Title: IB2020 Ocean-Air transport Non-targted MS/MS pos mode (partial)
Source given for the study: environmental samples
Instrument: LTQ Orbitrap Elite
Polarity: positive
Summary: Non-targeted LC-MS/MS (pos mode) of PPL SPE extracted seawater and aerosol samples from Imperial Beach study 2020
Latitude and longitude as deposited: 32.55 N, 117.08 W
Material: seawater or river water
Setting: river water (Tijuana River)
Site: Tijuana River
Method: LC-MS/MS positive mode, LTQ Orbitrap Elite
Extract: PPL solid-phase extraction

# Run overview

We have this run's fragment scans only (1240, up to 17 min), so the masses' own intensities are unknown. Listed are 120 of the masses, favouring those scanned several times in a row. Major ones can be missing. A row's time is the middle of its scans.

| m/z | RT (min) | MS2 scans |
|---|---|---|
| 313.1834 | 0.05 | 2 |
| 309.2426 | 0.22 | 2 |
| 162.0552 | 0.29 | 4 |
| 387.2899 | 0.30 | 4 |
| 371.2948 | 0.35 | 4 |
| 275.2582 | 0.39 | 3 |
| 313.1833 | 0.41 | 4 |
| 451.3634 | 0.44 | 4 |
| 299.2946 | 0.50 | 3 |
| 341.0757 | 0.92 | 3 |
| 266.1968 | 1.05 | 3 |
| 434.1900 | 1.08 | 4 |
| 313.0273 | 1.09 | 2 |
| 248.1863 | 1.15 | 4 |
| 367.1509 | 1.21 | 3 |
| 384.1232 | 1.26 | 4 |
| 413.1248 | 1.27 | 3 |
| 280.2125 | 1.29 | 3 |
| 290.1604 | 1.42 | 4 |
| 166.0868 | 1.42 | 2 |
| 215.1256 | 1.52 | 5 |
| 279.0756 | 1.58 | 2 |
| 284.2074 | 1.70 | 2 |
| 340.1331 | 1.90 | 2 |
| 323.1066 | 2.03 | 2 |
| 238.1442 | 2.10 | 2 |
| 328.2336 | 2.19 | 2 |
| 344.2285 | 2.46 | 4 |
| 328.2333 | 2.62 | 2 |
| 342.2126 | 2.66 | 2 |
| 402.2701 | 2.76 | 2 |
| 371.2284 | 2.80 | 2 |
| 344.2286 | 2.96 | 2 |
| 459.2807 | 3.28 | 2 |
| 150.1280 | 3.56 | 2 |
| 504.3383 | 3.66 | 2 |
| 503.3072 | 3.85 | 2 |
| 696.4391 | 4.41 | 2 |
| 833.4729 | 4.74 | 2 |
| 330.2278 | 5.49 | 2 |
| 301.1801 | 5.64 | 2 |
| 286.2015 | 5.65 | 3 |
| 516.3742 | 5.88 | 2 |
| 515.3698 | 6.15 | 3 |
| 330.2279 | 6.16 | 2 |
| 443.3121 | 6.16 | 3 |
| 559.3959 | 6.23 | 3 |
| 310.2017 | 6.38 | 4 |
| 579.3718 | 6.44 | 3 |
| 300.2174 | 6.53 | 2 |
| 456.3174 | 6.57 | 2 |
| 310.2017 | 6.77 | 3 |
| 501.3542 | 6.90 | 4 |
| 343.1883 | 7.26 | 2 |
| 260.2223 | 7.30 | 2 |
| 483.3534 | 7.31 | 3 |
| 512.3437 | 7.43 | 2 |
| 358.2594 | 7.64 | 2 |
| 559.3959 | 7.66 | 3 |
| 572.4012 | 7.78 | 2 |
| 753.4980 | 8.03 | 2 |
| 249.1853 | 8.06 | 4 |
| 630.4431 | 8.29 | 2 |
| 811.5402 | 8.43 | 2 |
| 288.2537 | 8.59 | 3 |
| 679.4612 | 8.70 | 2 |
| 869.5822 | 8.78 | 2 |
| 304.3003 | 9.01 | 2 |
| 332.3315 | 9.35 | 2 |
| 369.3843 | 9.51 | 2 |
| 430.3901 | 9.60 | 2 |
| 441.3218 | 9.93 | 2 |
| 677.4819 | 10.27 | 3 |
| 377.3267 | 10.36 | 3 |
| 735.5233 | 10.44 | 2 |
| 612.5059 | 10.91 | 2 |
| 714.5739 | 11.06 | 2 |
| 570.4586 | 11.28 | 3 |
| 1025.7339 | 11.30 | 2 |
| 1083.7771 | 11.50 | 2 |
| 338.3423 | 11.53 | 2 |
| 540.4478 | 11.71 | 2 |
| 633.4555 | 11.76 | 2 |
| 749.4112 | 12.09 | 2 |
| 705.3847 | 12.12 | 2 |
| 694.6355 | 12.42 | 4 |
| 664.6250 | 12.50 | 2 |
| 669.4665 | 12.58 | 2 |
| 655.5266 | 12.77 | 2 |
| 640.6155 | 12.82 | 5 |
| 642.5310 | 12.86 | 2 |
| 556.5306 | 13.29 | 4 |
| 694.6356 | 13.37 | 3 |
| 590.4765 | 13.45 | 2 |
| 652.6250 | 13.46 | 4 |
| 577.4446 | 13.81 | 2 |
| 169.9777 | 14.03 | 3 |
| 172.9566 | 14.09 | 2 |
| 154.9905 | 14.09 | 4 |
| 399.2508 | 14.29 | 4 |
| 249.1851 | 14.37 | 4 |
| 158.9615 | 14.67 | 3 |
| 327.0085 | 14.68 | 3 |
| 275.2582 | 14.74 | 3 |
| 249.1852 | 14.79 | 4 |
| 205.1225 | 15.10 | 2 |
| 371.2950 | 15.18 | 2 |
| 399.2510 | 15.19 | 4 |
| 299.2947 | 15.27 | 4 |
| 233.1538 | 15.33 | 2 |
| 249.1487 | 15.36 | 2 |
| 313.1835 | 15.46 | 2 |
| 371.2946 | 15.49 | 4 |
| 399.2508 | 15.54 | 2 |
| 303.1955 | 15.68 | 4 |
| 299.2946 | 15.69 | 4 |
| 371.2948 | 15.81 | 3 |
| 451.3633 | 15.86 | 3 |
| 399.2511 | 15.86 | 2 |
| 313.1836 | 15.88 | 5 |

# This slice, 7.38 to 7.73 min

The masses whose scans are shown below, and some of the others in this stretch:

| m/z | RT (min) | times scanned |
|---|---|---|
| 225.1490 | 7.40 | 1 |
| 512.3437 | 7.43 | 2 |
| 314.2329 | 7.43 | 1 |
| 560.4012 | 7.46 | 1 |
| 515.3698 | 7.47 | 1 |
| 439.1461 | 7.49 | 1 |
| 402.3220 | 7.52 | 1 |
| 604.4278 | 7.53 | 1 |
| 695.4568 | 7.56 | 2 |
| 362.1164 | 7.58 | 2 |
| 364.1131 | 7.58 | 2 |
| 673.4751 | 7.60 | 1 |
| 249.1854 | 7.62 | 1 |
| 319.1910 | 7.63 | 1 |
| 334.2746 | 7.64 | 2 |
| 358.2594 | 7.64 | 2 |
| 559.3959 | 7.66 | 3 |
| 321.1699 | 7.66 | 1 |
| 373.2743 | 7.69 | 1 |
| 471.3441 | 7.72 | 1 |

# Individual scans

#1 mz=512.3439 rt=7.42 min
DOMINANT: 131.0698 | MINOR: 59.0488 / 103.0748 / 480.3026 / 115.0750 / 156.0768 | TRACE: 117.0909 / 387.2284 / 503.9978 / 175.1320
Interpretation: Ion formula probably C24H50NO10+. Confidence 0.64.
Peak assignments: 131.0698 = C6H11O3+; 117.0909 = C6H13O2+; 115.0750 = C6H11O2+; 103.0748 = C5H11O2+; 59.0488 = C3H7O+

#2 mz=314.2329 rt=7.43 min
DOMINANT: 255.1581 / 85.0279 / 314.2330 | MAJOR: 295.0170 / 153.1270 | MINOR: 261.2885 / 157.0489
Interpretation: Composition C17H32NO4+; not identified further. Confidence 1.00. Likely class: Fatty Acyls.
Peak assignments: 314.2330 = C17H32NO4+ (precursor); 255.1581 = C14H23O4+ loss of C3H9N; 157.0489 = C7H9O4+ loss of C10H23N; 153.1270 = C10H17O+ loss of C7H15NO3; 85.0279 = C4H5O2+

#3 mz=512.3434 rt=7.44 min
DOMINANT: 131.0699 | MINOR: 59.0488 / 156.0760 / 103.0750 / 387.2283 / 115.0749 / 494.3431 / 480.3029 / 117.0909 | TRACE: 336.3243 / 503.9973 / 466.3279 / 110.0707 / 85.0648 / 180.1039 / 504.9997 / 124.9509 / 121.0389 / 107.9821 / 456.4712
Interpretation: By mass alone: 156.0760 C6H10N3O2+, 131.0699 C6H11O3+, 117.0909 C6H13O2+, 115.0749 C6H11O2+, 103.0750 C5H11O2+, 59.0488 C3H7O+.

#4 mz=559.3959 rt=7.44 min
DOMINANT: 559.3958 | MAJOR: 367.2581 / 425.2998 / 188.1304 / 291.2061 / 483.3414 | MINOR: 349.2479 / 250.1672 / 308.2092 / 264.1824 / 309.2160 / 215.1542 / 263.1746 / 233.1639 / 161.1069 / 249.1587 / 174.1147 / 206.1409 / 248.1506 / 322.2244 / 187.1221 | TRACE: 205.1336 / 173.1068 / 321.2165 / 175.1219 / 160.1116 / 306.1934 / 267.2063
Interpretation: By mass alone: 173.1068 C11H13N2+, 161.1069 C10H13N2+, 160.1116 C11H14N+. Ranked ion formulas (unconfirmed): C29H55N2O8+ 0.19.

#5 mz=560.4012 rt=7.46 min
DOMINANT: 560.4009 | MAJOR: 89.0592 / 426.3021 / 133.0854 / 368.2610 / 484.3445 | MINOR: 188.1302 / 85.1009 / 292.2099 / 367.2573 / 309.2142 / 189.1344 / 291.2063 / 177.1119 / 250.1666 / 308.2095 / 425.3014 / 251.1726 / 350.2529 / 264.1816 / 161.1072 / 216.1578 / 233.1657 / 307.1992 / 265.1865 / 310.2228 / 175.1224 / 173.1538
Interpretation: Composition C26H58NO11+; not identified further. A better scan would help confirm this.

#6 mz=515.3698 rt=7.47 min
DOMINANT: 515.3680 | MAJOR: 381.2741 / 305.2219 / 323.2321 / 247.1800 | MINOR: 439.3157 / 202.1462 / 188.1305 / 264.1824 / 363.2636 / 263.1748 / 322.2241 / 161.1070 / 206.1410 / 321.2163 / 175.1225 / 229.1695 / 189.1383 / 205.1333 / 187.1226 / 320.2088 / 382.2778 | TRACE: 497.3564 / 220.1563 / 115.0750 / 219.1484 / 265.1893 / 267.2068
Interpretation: Precursor loses H2O to 497.3564. By mass alone: 161.1070 C10H13N2+, 115.0750 C6H11O2+.

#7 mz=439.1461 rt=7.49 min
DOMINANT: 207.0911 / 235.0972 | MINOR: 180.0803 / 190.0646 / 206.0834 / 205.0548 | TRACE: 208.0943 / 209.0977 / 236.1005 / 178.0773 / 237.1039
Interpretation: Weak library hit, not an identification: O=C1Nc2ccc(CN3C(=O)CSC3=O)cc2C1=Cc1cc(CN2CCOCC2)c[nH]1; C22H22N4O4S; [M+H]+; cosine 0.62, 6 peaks.

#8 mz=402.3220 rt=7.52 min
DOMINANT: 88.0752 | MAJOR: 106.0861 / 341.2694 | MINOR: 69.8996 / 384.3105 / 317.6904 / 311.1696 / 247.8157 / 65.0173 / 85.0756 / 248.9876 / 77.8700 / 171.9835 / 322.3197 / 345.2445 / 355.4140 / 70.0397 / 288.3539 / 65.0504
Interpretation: Precursor loses H2O to 384.3105. By mass alone: 106.0861 C4H12NO2+, 88.0752 C4H10NO+, 85.0756 C4H9N2+, 70.0397 C2H4N3+. Ranked ion formulas (unconfirmed): C22H44NO5+ 0.48.

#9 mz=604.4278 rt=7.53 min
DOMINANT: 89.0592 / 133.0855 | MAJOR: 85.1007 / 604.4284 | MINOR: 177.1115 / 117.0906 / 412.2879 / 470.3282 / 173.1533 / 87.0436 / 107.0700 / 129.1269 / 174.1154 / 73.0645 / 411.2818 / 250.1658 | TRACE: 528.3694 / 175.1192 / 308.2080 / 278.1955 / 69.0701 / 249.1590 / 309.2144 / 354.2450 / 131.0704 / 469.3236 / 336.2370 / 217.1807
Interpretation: Likely formula C28H58O12 ([M+NH4]+, ion C28H62NO12+). Confidence 0.96. Likely class: Organooxygen compounds.
Chance of each structure for C28H58O12 [M+NH4]+: CCCCCCOCCOCCOCCOCCOCCOCCOCCOCCOCCOCCOCCO (0.49); CCC(C)CCOCCOCCOCCOCCOCCOCCOCCOCCOCCOCCOCCO (in silico) (0.04); none of these (0.47)
Peak assignments: 604.4284 = C28H62NO12+ (precursor); 412.2879 = C19H42NO8+ loss of C9H20O4; 278.1955 = C13H28NO5+; 177.1115 = C8H17O4+; 173.1533 = C10H21O2+; 133.0855 = C6H13O3+; 129.1269 = C8H17O+; 117.0906 = C6H13O2+; 107.0700 = C4H11O3+; 89.0592 = C4H9O2+; 87.0436 = C4H7O2+; 85.1007 = C6H13+; 73.0645 = C4H9O+; 69.0701 = C5H9+

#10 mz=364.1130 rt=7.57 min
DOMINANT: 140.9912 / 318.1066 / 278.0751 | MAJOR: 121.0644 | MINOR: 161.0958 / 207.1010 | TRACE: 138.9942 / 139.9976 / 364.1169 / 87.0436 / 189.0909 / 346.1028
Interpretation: Ion formula probably C19H21ClNO4+. What was isolated is the M+2 isotope of that ion.

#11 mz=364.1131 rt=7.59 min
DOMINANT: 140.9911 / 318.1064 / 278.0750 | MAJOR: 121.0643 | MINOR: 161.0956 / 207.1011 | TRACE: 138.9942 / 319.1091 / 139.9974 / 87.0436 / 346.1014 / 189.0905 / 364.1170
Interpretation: Ion formula probably C19H21ClNO4+. What was isolated is the M+2 isotope of that ion.

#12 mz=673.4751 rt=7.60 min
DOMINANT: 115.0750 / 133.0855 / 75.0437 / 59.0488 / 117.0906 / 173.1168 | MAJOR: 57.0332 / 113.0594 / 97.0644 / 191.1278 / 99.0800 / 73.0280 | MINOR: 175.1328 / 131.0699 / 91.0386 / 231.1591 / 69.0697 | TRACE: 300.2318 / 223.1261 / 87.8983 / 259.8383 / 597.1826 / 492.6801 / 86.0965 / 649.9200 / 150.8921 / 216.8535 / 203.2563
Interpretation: Likely formula C33H68O13 ([M+H]+, ion C33H69O13+). Confidence 0.71.
Chance of each structure for C33H68O13 [M+H]+: CC(COCC(C)OC(C)COCC(C)OC(C)CO)OCC(O)COCC(C)OCC(C)OC(C)COCC(C)OC(C)CO (0.18); CC(O)COC(C)COC(C)COC(C)COC(C)COC(C)COC(C)COC(C)COC(C)COC(C)COCC(O)CO (in silico) (0.04); CC(CO)OCC(C)OCC(C)OCC(C)OCC(C)OCC(C)OCC(C)OCC(C)OCC(C)OCC(C)OCC(O)CO (in silico) (0.04); none of these (0.74)
Peak assignments: 231.1591 = C12H23O4+; 191.1278 = C9H19O4+; 175.1328 = C9H19O3+; 173.1168 = C9H17O3+; 133.0855 = C6H13O3+; 131.0699 = C6H11O3+; 117.0906 = C6H13O2+; 115.0750 = C6H11O2+; 113.0594 = C6H9O2+; 99.0800 = C6H11O+; 97.0644 = C6H9O+; 91.0386 = C3H7O3+; 75.0437 = C3H7O2+; 73.0280 = C3H5O2+; 69.0697 = C5H9+; 59.0488 = C3H7O+; 57.0332 = C3H5O+

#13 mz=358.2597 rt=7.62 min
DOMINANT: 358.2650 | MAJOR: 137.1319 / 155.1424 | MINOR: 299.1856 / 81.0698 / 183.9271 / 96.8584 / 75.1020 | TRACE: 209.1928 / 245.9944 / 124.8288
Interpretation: Precursor loses C3H9N to 299.1856. By mass alone: 155.1424 C10H19O+, 137.1319 C10H17+, 81.0698 C6H9+.

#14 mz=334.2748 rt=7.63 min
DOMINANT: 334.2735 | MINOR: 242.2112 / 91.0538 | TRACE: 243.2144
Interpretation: Likely formula C21H36NO2 ([M]+, ion C21H36NO2+). Confidence 0.94.
Chance of each structure for C21H36NO2 [M]+: C[N+](C)(CCCCCCCCCCCC(=O)O)Cc1ccccc1 (in silico) (0.15); benzyl-(2-decoxy-2-oxoethyl)-dimethylazanium, CCCCCCCCCCOC(=O)C[N+](C)(C)Cc1ccccc1 (0.05); none of these (0.80)
Peak assignments: 334.2735 = C21H36NO2+ (precursor); 242.2112 = C14H28NO2+ loss of C7H8; 91.0538 = C7H7+

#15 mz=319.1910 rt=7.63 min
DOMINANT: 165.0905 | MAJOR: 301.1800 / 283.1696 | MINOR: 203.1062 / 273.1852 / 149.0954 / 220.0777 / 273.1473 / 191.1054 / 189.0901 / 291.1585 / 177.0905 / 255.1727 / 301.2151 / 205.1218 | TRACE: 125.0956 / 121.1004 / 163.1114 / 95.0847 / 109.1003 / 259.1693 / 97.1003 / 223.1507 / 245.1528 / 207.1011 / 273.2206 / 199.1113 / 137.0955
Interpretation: Composition C19H27O4+; not identified further. Confidence 1.00.
Peak assignments: 301.1800 = C19H25O3+ loss of H2O; 291.1585 = C17H23O4+ loss of C2H4; 273.1473 = C17H21O3+ loss of C2H6O; 255.1727 = C18H23O+ loss of CH2O2 + H2O; 205.1218 = C13H17O2+ loss of C6H10O2; 203.1062 = C13H15O2+ loss of C6H12O2; 191.1054 = C12H15O2+ loss of C7H12O2; 189.0901 = C12H13O2+ loss of C7H14O2; 177.0905 = C11H13O2+ loss of C8H14O2; 165.0905 = C10H13O2+ loss of C9H14O2; 163.1114 = C11H15O+ loss of C8H12O3; 149.0954 = C10H13O+ loss of C9H14O3; 125.0956 = C8H13O+ loss of C11H14O3; 121.1004 = C9H13+ loss of C10H14O4

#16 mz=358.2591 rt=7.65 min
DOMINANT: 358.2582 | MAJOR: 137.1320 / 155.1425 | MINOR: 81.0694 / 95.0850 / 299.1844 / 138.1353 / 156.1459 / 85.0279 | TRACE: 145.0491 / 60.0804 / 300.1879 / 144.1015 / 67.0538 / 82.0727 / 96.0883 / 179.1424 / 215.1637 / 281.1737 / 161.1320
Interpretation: Composition C19H36NO5+; not identified further. Confidence 0.96.
Peak assignments: 358.2582 = C19H36NO5+ (precursor); 299.1844 = C16H27O5+ loss of C3H9N; 155.1425 = C10H19O+; 145.0491 = C6H9O4+; 144.1015 = C7H14NO2+; 137.1320 = C10H17+; 95.0850 = C7H11+; 85.0279 = C4H5O2+; 81.0694 = C6H9+; 60.0804 = C3H10N+

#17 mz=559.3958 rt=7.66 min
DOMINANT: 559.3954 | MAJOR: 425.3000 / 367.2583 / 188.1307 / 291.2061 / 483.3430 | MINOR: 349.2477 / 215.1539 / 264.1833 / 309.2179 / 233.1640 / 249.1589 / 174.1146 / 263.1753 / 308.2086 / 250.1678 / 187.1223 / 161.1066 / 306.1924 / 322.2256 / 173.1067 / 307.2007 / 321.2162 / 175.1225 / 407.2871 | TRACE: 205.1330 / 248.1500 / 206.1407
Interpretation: By mass alone: 173.1067 C11H13N2+, 161.1066 C10H13N2+.

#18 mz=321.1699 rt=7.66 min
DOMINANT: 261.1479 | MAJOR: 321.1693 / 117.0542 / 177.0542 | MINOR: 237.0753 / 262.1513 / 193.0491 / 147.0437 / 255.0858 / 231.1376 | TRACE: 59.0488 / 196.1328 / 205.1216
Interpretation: Likely formula C18H24O5 ([M+H]+, ion C18H25O5+). Confidence 0.89.
Peak assignments: 321.1693 = C18H25O5+ (precursor); 261.1479 = C16H21O3+ loss of C2H4O2; 237.0753 = C12H13O5+ loss of C6H12; 231.1376 = C15H19O2+ loss of C3H6O3; 193.0491 = C10H9O4+ loss of C8H16O; 177.0542 = C10H9O3+ loss of C8H16O2; 147.0437 = C9H7O2+ loss of C9H18O3; 117.0542 = C5H9O3+

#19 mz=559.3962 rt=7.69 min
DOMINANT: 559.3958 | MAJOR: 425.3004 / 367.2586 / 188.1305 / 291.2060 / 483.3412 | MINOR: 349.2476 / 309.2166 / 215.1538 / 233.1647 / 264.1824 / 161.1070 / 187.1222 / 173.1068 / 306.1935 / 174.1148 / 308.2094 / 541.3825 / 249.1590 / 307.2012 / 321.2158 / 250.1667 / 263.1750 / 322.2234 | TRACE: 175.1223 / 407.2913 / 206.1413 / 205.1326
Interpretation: Precursor loses H2O to 541.3825. Ranked ion formulas (unconfirmed): C29H55N2O8+ 0.84. The first would be C29H54N2O8 as [M+H]+. Assuming C29H55N2O8+: fragments: 541.3825 C29H53N2O7+, 483.3412 C26H47N2O6+, 425.3004 C23H41N2O5+, 367.2586 C20H35N2O4+, 309.2166 C17H29N2O3+, 307.2012 C17H27N2O3+, 291.2060 C17H27N2O2+, 263.1750 C15H23N2O2+, 249.1590 C14H21N2O2+, 233.1647 C14H21N2O+, 215.1538 C14H19N2+, 205.1326 C12H17N2O+, 187.1222 C12H15N2+, 175.1223 C11H15N2+, 173.1068 C11H13N2+, 161.1070 C10H13N2+.

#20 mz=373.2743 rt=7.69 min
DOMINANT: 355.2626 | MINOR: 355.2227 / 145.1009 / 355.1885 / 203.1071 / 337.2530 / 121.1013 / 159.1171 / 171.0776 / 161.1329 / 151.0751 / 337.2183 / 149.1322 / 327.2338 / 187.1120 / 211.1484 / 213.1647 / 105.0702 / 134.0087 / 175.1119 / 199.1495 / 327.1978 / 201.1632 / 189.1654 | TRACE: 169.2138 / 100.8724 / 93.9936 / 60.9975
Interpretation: Likely formula C24H36O3 ([M+H]+, ion C24H37O3+). Confidence 0.80. Likely class: Steroids and steroid derivatives.
Peak assignments: 355.2626 = C24H35O2+ loss of H2O; 201.1632 = C15H21+ loss of C9H16O3; 175.1119 = C12H15O+ loss of C12H22O2; 161.1329 = C12H17+; 159.1171 = C12H15+; 151.0751 = C9H11O2+; 149.1322 = C11H17+; 145.1009 = C11H13+; 121.1013 = C9H13+; 105.0702 = C8H9+

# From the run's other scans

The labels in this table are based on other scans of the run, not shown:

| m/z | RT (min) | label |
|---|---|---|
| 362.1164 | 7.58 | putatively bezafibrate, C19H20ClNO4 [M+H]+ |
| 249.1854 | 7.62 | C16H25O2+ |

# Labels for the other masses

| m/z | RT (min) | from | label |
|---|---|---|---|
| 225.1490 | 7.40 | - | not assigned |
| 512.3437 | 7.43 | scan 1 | tentatively C24H50NO10+ |
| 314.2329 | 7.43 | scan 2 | C17H32NO4+ |
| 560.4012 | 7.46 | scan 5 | probably C26H58NO11+ |
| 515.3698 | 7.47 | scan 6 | not assigned |
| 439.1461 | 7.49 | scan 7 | not assigned |
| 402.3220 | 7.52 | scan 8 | not assigned |
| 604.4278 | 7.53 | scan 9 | probably C28H58O12 [M+NH4]+ |
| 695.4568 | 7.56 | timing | probably [M+Na]+ of the molecule that gives 673.4751 (C33H68O13) |
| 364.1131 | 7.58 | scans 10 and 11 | perhaps an isotope peak of C19H21ClNO4+ |
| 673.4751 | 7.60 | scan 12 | probably C33H68O13 [M+H]+ |
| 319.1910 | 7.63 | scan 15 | C19H27O4+ |
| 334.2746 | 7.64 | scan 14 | probably C21H36NO2 [M]+ |
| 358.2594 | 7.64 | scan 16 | C19H36NO5+ |
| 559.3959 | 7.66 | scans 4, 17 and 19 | not assigned |
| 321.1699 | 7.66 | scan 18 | probably C18H24O5 [M+H]+ |
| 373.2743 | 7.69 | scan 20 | probably C24H36O3 [M+H]+ |
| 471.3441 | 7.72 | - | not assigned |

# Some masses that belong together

- At 7.60 min, 2 masses probably come from one molecule, C33H68O13: 673.4751 [M+H]+ and 695.4568 [M+Na]+.